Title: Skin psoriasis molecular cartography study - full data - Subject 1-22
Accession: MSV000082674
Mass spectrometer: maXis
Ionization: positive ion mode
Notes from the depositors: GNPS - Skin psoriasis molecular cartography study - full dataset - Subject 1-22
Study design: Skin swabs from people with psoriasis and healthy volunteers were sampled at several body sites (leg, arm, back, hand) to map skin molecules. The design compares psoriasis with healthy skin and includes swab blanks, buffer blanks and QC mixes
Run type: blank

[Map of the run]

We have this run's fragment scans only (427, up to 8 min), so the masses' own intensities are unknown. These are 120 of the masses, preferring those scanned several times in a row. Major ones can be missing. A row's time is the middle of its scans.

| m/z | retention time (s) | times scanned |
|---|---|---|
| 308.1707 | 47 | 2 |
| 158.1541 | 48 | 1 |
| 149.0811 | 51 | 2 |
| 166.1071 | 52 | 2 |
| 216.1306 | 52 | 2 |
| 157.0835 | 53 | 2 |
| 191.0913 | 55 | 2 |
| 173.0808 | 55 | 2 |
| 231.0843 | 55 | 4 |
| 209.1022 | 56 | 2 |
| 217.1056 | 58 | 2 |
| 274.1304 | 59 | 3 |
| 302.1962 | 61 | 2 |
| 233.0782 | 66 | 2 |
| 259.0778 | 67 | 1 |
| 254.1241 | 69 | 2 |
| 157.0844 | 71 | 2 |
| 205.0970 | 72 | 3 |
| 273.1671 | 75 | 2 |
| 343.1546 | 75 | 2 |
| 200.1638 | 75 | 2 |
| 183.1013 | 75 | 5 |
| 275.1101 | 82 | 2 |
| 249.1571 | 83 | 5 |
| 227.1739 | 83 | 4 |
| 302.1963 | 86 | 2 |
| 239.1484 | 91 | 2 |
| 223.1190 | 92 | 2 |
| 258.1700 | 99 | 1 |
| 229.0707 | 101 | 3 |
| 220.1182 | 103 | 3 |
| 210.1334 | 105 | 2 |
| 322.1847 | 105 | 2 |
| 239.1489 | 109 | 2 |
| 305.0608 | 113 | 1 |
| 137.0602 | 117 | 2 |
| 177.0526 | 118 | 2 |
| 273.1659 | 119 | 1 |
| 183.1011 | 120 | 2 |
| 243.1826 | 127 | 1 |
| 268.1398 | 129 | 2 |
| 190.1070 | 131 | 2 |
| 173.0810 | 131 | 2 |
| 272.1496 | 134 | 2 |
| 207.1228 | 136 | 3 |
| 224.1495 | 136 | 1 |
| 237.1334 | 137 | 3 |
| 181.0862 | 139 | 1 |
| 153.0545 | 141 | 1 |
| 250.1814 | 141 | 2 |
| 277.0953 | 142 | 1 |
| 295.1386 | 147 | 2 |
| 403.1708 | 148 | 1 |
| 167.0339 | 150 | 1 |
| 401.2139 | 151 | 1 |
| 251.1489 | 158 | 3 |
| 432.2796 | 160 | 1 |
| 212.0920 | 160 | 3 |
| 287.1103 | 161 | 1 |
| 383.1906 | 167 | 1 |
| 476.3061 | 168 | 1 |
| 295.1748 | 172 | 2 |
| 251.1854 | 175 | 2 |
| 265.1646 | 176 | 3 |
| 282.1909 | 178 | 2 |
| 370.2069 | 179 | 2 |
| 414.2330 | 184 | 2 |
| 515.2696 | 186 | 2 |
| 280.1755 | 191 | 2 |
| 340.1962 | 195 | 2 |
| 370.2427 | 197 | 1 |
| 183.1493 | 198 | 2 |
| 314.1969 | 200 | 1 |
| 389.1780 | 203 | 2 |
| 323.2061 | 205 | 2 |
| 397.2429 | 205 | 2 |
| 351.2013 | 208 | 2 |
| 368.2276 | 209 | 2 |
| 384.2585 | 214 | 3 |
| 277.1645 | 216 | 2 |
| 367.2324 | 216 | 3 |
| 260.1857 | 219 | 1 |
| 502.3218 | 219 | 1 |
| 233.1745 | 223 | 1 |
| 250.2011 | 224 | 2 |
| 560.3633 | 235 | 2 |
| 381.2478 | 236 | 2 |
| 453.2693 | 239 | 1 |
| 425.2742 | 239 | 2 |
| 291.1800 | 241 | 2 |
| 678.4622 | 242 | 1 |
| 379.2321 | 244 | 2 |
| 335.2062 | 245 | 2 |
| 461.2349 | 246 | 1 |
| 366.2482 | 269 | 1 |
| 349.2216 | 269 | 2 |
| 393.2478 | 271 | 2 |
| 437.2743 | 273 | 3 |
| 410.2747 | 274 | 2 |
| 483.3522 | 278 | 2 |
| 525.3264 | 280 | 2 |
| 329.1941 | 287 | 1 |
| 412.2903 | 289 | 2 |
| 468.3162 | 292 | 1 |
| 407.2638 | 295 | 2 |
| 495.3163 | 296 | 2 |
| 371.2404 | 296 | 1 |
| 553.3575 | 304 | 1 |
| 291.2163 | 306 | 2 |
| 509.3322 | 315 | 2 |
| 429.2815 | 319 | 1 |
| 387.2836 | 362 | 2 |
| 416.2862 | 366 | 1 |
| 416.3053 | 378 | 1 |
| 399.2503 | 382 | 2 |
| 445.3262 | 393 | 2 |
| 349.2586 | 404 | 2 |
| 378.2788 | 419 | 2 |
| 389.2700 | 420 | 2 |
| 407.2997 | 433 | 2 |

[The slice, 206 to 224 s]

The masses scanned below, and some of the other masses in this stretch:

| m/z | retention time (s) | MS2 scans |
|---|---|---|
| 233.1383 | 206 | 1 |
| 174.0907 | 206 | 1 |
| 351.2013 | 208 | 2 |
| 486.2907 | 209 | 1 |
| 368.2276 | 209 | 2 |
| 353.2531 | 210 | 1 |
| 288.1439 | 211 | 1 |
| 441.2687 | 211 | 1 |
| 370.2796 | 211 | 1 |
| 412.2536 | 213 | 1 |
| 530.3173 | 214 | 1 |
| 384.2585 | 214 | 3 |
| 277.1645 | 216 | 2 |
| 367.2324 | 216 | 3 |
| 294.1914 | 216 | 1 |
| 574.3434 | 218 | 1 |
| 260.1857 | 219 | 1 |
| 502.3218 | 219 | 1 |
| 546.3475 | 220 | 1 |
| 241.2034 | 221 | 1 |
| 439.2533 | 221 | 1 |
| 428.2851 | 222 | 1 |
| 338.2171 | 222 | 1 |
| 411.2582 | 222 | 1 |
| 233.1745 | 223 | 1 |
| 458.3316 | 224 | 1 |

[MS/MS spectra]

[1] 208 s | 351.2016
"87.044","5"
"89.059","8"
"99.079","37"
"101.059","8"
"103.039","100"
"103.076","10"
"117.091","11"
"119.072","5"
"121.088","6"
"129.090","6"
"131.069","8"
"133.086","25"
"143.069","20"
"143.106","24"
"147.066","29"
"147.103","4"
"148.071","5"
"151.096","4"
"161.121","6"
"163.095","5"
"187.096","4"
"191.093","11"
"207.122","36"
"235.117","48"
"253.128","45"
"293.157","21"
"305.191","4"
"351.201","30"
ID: The ion is C16H31O8+. This ion alone may not settle the call.
Peak formulas, by exact mass:
  351.201: precursor
  253.128: C10H21O7+ loss of C6H10O
  235.117: C10H19O6+
  207.122: C9H19O5+
  187.096: C9H15O4+
  151.096: C6H15O4+
  147.066: C6H11O4+
  143.106: C8H15O2+
  143.069: C7H11O3+
  133.086: C6H13O3+
  131.069: C6H11O3+
  129.090: C7H13O2+
  117.091: C6H13O2+
  103.076: C5H11O2+
  103.039: C4H7O3+
  101.059: C5H9O2+
  99.079: C6H11O+
  89.059: C4H9O2+
  87.044: C4H7O2+

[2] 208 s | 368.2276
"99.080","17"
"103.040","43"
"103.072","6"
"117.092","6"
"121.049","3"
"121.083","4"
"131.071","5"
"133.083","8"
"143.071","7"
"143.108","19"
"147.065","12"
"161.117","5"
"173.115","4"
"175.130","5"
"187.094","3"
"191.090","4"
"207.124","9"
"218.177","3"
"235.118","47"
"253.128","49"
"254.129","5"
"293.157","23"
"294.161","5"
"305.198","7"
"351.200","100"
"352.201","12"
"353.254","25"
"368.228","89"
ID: Likely formula C16H30O8 ([M+NH4]+, ion C16H34NO8+).
Peak formulas, by exact mass:
  368.228: precursor
  351.200: C16H31O8+ loss of NH3
  305.198: C15H29O6+ loss of CH5NO2
  253.128: C10H21O7+
  235.118: C10H19O6+
  191.090: C8H15O5+
  161.117: C8H17O3+
  147.065: C6H11O4+
  143.071: C7H11O3+
  131.071: C6H11O3+
  103.040: C4H7O3+
  99.080: C6H11O+

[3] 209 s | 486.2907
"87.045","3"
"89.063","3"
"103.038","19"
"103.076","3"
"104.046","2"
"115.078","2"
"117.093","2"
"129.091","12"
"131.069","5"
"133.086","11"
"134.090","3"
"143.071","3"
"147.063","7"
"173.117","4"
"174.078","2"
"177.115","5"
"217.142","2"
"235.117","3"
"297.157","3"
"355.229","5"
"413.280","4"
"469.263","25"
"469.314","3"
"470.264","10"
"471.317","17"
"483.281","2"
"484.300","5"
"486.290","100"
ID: The ion is C21H44NO11+. Class: Carboxylic acids and derivatives.
Peak formulas, by exact mass:
  486.290: precursor
  469.263: C21H41O11+ loss of NH3
  235.117: C10H19O6+
  217.142: C11H21O4+
  177.115: C11H15NO+•
  173.117: C9H17O3+
  143.071: C7H11O3+
  133.086: C6H13O3+
  131.069: C6H11O3+
  129.091: C7H13O2+
  103.076: C5H11O2+
  103.038: C4H7O3+
  87.045: C4H7O2+

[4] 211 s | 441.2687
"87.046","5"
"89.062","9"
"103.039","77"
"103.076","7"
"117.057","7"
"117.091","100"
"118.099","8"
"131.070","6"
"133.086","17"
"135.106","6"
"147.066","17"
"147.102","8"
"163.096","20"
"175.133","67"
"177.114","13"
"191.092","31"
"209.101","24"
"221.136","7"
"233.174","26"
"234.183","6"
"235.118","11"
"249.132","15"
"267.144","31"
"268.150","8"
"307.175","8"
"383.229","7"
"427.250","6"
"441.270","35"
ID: Likely formula C20H40O10 ([M+H]+, ion C20H41O10+).
Peak formulas, by exact mass:
  441.270: precursor
  427.250: C19H39O10+ loss of CH2
  383.229: C17H35O9+ loss of C3H6O
  307.175: C14H27O7+
  267.144: C11H23O7+
  249.132: C11H21O6+
  235.118: C10H19O6+
  233.174: C12H25O4+
  209.101: C8H17O6+
  191.092: C8H15O5+
  175.133: C9H19O3+
  163.096: C7H15O4+
  147.102: C7H15O3+
  147.066: C6H11O4+
  133.086: C6H13O3+
  131.070: C6H11O3+
  117.091: C6H13O2+
  103.076: C5H11O2+
  103.039: C4H7O3+

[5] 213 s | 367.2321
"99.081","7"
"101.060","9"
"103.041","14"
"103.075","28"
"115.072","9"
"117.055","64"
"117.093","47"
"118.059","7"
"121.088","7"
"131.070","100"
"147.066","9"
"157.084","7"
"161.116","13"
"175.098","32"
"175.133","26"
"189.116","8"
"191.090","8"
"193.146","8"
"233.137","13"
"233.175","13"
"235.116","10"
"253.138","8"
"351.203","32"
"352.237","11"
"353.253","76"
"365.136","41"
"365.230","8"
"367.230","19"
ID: Likely formula C17H34O8 ([M+H]+, ion C17H35O8+). A better scan would help confirm this.
Possible structures for C17H34O8 [M+H]+ (probability):
  CC(CO)OCC(C)OCC(C)OCC(C)OCC(C)OCC(=O)O (in silico) 8%
  CC(O)COC(C)COC(C)COC(C)COC(C)COCC(=O)O (in silico) 7%
  not listed 85%
Peak formulas, by exact mass:
  367.230: precursor
  351.203: C16H31O8+ loss of CH4
  235.116: C10H19O6+
  233.175: C12H25O4+
  233.137: C11H21O5+
  191.090: C8H15O5+
  175.133: C9H19O3+
  161.116: C8H17O3+
  147.066: C6H11O4+
  131.070: C6H11O3+
  117.055: C5H9O3+
  103.075: C5H11O2+
  101.060: C5H9O2+
  99.081: C6H11O+

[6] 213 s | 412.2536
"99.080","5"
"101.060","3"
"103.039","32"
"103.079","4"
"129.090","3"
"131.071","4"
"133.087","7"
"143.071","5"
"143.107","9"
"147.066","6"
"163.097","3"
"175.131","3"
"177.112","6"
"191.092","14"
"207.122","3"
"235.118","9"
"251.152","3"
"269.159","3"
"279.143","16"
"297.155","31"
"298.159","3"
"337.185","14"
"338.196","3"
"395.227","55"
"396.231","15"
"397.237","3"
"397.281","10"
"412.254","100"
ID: Likely formula C18H34O9 ([M+NH4]+, ion C18H38NO9+).
Peak formulas, by exact mass:
  412.254: precursor
  395.227: C18H35O9+ loss of NH3
  337.185: C15H29O8+ loss of C3H9NO
  297.155: C12H25O8+
  279.143: C12H23O7+
  269.159: C11H25O7+
  235.118: C10H19O6+
  207.122: C9H19O5+
  191.092: C8H15O5+
  177.112: C8H17O4+
  163.097: C7H15O4+
  147.066: C6H11O4+
  143.107: C8H15O2+
  143.071: C7H11O3+
  133.087: C6H13O3+
  131.071: C6H11O3+
  129.090: C7H13O2+
  103.039: C4H7O3+
  101.060: C5H9O2+
  99.080: C6H11O+

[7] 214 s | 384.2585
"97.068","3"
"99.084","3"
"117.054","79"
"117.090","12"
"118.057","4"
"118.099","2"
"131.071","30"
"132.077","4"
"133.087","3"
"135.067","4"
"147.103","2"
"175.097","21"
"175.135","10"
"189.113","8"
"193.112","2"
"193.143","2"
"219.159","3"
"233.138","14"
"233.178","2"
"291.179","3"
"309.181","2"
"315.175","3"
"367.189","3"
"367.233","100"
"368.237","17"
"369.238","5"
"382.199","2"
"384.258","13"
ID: Comes out with scan 5, and the two masses fit one molecule, C17H34O8, as [M+H]+ there and [M+NH4]+ here. So this ion is probably C17H38NO8+.
Possible structures for C17H34O8 [M+NH4]+ (probability):
  CC(CO)OCC(C)OCC(C)OCC(C)OCC(C)OCC(=O)O (in silico) 9%
  CC(O)COC(C)COC(C)COC(C)COC(C)COCC(=O)O (in silico) 3%
  not listed 88%
Peak formulas, by exact mass:
  384.258: precursor
  367.233: C17H35O8+ loss of NH3
  189.113: C9H17O4+
  175.097: C8H15O4+
  131.071: C6H11O3+
  117.090: C6H13O2+
  117.054: C5H9O3+

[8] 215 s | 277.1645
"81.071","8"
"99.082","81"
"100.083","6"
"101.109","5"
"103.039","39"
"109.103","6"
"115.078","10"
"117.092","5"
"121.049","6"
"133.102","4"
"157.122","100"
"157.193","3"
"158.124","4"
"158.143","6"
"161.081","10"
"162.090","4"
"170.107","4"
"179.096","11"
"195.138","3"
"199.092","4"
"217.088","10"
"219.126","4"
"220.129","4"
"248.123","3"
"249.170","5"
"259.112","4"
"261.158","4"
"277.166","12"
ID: The ion is C13H25O6+. This ion alone may not settle the call.
Peak formulas, by exact mass:
  277.166: precursor
  249.170: C12H25O5+ loss of CO
  161.081: C7H13O4+
  157.122: C9H17O2+
  121.049: C4H9O4+
  117.092: C6H13O2+
  103.039: C4H7O3+

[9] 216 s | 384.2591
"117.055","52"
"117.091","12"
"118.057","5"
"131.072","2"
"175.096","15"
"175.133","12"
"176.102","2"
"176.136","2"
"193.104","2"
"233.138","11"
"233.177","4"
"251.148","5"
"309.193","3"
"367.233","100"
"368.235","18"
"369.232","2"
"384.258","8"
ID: Elutes with scan 5, and the two masses fit one molecule, C17H34O8, as [M+H]+ there and [M+NH4]+ here. That would make the ion C17H38NO8+.
Possible structures for C17H34O8 [M+NH4]+ (probability):
  CC(CO)OCC(C)OCC(C)OCC(C)OCC(C)OCC(=O)O (in silico) 9%
  CC(O)COC(C)COC(C)COC(C)COC(C)COCC(=O)O (in silico) 3%
  not listed 88%
Peak formulas, by exact mass:
  384.258: precursor
  367.233: C17H35O8+ loss of NH3
  251.148: C11H23O6+
  175.133: C9H19O3+
  175.096: C8H15O4+
  117.091: C6H13O2+
  117.055: C5H9O3+

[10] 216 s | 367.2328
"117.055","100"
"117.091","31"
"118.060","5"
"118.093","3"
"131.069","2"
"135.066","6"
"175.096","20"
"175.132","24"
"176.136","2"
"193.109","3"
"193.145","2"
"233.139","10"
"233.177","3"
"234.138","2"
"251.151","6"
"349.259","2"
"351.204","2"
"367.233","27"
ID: Likely formula C17H34O8 ([M+H]+, ion C17H35O8+).
Possible structures for C17H34O8 [M+H]+ (probability):
  CC(CO)OCC(C)OCC(C)OCC(C)OCC(C)OCC(=O)O (in silico) 9%
  CC(O)COC(C)COC(C)COC(C)COC(C)COCC(=O)O (in silico) 7%
  not listed 84%
Peak formulas, by exact mass:
  367.233: precursor
  233.139: C11H21O5+
  175.132: C9H19O3+
  175.096: C8H15O4+
  135.066: C5H11O4+
  117.091: C6H13O2+
  117.055: C5H9O3+

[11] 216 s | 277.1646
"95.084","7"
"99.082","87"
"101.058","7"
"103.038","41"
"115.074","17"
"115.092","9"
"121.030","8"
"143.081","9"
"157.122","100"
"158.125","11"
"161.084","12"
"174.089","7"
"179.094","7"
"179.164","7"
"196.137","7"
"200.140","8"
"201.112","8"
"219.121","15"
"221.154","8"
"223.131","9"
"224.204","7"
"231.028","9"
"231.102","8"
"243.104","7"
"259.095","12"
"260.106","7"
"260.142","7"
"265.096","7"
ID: Likely formula C13H24O6 ([M+H]+, ion C13H25O6+). A better scan would help confirm this.
Peak formulas, by exact mass:
  219.121: C10H19O5+ loss of C3H6O
  201.112: C10H17O4+ loss of C3H8O2
  157.122: C9H17O2+
  115.074: C6H11O2+
  103.038: C4H7O3+
  95.084: C7H11+

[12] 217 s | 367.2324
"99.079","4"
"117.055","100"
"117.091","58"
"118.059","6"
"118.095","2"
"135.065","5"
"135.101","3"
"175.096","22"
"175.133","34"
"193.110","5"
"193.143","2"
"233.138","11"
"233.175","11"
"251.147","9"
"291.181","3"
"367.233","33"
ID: Likely formula C17H34O8 ([M+H]+, ion C17H35O8+).
Possible structures for C17H34O8 [M+H]+ (probability):
  CC(CO)OCC(C)OCC(C)OCC(C)OCC(C)OCC(=O)O (in silico) 9%
  CC(O)COC(C)COC(C)COC(C)COC(C)COCC(=O)O (in silico) 7%
  not listed 84%
Peak formulas, by exact mass:
  367.233: precursor
  251.147: C11H23O6+
  233.175: C12H25O4+
  233.138: C11H21O5+
  175.133: C9H19O3+
  175.096: C8H15O4+
  135.065: C5H11O4+
  117.091: C6H13O2+
  117.055: C5H9O3+

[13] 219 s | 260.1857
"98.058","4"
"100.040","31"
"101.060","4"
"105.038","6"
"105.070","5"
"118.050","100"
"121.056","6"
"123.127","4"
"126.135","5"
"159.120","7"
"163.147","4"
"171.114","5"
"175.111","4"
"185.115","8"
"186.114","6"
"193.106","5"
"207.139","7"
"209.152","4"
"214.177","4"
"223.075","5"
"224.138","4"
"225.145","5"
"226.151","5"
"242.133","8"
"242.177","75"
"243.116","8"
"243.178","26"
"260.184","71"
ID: Fragments with one fitting formula: 118.050 C4H8NO3+, 100.040 C4H6NO2+. No confident formula. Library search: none.

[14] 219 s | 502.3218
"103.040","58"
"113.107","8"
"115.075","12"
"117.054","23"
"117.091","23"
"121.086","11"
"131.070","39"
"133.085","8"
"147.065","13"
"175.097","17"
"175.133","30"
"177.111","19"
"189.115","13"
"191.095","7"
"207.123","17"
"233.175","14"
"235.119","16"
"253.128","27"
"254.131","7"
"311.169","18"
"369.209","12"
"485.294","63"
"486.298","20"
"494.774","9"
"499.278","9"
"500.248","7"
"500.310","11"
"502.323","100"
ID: Best ion formula, uncertain: C22H48NO11+.
Peak formulas, by exact mass:
  502.323: precursor
  485.294: C22H45O11+ loss of NH3
  369.209: C16H33O9+
  311.169: C13H27O8+
  253.128: C10H21O7+
  235.119: C10H19O6+
  233.175: C12H25O4+
  207.123: C9H19O5+
  191.095: C11H13NO2+•
  189.115: C12H15NO+•
  177.111: C8H17O4+
  175.133: C9H19O3+
  175.097: C8H15O4+
  147.065: C6H11O4+
  133.085: C6H13O3+
  131.070: C6H11O3+
  121.086: C5H13O3+
  117.091: C6H13O2+
  117.054: C5H9O3+
  115.075: C6H11O2+
  103.040: C4H7O3+

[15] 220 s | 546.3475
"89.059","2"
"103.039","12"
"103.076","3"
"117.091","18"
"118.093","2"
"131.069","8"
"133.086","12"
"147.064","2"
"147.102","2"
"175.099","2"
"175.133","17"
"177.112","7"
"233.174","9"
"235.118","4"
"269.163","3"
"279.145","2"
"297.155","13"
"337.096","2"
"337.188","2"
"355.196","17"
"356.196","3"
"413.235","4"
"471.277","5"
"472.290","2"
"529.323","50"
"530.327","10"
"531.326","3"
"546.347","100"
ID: Mass differences fit NH3 to 529.323. Fragments with one fitting formula: 103.076 C5H11O2+, 103.039 C4H7O3+. No confident formula. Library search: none.

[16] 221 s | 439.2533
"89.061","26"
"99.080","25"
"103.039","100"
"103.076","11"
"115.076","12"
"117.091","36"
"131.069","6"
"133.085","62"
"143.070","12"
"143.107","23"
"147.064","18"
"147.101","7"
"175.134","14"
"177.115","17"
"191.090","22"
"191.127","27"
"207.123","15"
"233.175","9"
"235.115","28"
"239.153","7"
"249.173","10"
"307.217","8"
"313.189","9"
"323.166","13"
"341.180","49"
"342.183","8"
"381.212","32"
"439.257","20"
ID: Likely formula C20H38O10 ([M+H]+, ion C20H39O10+).
Peak formulas, by exact mass:
  439.257: precursor
  381.212: C17H33O9+ loss of C3H6O
  341.180: C14H29O9+ loss of C6H10O
  233.175: C12H25O4+
  207.123: C9H19O5+
  191.127: C9H19O4+
  191.090: C8H15O5+
  147.101: C7H15O3+
  143.107: C8H15O2+
  143.070: C7H11O3+
  133.085: C6H13O3+
  131.069: C6H11O3+
  117.091: C6H13O2+
  115.076: C6H11O2+
  103.076: C5H11O2+
  103.039: C4H7O3+
  99.080: C6H11O+

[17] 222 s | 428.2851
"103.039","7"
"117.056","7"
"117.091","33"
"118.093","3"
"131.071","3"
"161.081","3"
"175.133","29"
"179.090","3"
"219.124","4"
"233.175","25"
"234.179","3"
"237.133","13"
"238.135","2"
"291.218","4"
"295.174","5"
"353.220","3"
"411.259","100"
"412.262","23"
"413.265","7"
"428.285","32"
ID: Likely formula C19H38O9 ([M+NH4]+, ion C19H42NO9+).
Peak formulas, by exact mass:
  428.285: precursor
  411.259: C19H39O9+ loss of NH3
  295.174: C13H27O7+
  237.133: C10H21O6+
  233.175: C12H25O4+
  175.133: C9H19O3+
  117.091: C6H13O2+
  103.039: C4H7O3+

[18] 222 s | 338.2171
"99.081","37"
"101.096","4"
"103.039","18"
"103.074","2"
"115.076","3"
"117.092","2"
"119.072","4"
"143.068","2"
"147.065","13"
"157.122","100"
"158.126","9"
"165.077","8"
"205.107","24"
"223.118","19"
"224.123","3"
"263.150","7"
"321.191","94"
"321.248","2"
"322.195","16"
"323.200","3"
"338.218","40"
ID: Likely formula C15H28O7 ([M+NH4]+, ion C15H32NO7+).
Peak formulas, by exact mass:
  338.218: precursor
  321.191: C15H29O7+ loss of NH3
  263.150: C12H23O6+ loss of C3H9NO
  223.118: C9H19O6+
  205.107: C9H17O5+
  157.122: C9H17O2+
  147.065: C6H11O4+
  103.039: C4H7O3+
  101.096: C6H13O+
  99.081: C6H11O+

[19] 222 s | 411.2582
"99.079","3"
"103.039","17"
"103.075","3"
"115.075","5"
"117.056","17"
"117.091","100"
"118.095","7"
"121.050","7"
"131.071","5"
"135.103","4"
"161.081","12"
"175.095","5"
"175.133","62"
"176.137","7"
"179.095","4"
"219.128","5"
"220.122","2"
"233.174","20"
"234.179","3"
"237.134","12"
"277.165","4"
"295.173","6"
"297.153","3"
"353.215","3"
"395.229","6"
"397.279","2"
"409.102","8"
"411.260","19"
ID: Comes out with scan 17, and the two masses fit one molecule, C19H38O9, as [M+NH4]+ there and [M+H]+ here. So this ion is probably C19H39O9+.
Peak formulas, by exact mass:
  411.260: precursor
  395.229: C18H35O9+ loss of CH4
  295.173: C13H27O7+
  237.134: C10H21O6+
  233.174: C12H25O4+
  175.133: C9H19O3+
  161.081: C7H13O4+
  131.071: C6H11O3+
  121.050: C4H9O4+
  117.091: C6H13O2+
  117.056: C5H9O3+
  115.075: C6H11O2+
  103.039: C4H7O3+

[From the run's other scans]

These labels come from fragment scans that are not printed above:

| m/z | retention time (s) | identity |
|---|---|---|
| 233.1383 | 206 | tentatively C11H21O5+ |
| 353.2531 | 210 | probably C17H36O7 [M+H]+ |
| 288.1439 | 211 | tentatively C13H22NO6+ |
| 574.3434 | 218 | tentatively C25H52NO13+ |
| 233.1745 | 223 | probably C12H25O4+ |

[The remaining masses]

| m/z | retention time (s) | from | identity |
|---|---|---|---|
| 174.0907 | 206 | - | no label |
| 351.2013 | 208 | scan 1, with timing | probably [M+H]+ of the molecule that gives 368.2276 (C16H30O8) |
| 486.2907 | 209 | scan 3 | C21H44NO11+ |
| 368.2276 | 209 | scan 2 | probably C16H30O8 [M+NH4]+ |
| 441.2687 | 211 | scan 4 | probably C20H40O10 [M+H]+, in a PEG-type series, so probably a contaminant |
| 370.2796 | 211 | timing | probably [M+NH4]+ of the molecule that gives 353.2531 (C17H36O7) |
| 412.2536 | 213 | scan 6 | probably C18H34O9 [M+NH4]+ |
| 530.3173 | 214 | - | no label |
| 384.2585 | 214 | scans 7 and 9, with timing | probably [M+NH4]+ of the molecule that gives 367.2324 (C17H34O8), in a PEG-type series, so probably a contaminant |
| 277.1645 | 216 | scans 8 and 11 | probably C13H24O6 [M+H]+ |
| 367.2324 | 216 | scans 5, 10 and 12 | probably C17H34O8 [M+H]+, in a PEG-type series, so probably a contaminant |
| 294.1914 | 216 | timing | probably [M+NH4]+ of the molecule that gives 277.1645 (C13H24O6) |
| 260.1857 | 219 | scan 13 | no label |
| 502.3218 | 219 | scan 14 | tentatively C22H48NO11+ |
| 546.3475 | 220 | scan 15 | no label |
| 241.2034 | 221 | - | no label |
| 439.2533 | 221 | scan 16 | probably C20H38O10 [M+H]+ |
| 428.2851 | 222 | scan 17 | probably C19H38O9 [M+NH4]+ |
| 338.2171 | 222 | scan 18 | probably C15H28O7 [M+NH4]+ |
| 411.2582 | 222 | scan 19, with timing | probably [M+H]+ of the molecule that gives 428.2851 (C19H38O9) |
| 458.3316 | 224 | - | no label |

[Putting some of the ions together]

- At 209 s, 2 masses probably come from one molecule, C16H30O8: 368.2276 [M+NH4]+ and 351.2013 [M+H]+.
- At 210 s, 2 masses probably come from one molecule, C17H36O7: 353.2531 [M+H]+ and 370.2796 [M+NH4]+.
- At 216 s, 2 masses probably come from one molecule, C13H24O6: 277.1645 [M+H]+ and 294.1914 [M+NH4]+.
- At 216 s, 2 masses probably come from one molecule, C17H34O8, in a PEG-type series, so probably a contaminant: 367.2324 [M+H]+ and 384.2585 [M+NH4]+.
- At 222 s, 2 masses probably come from one molecule, C19H38O9: 428.2851 [M+NH4]+ and 411.2582 [M+H]+.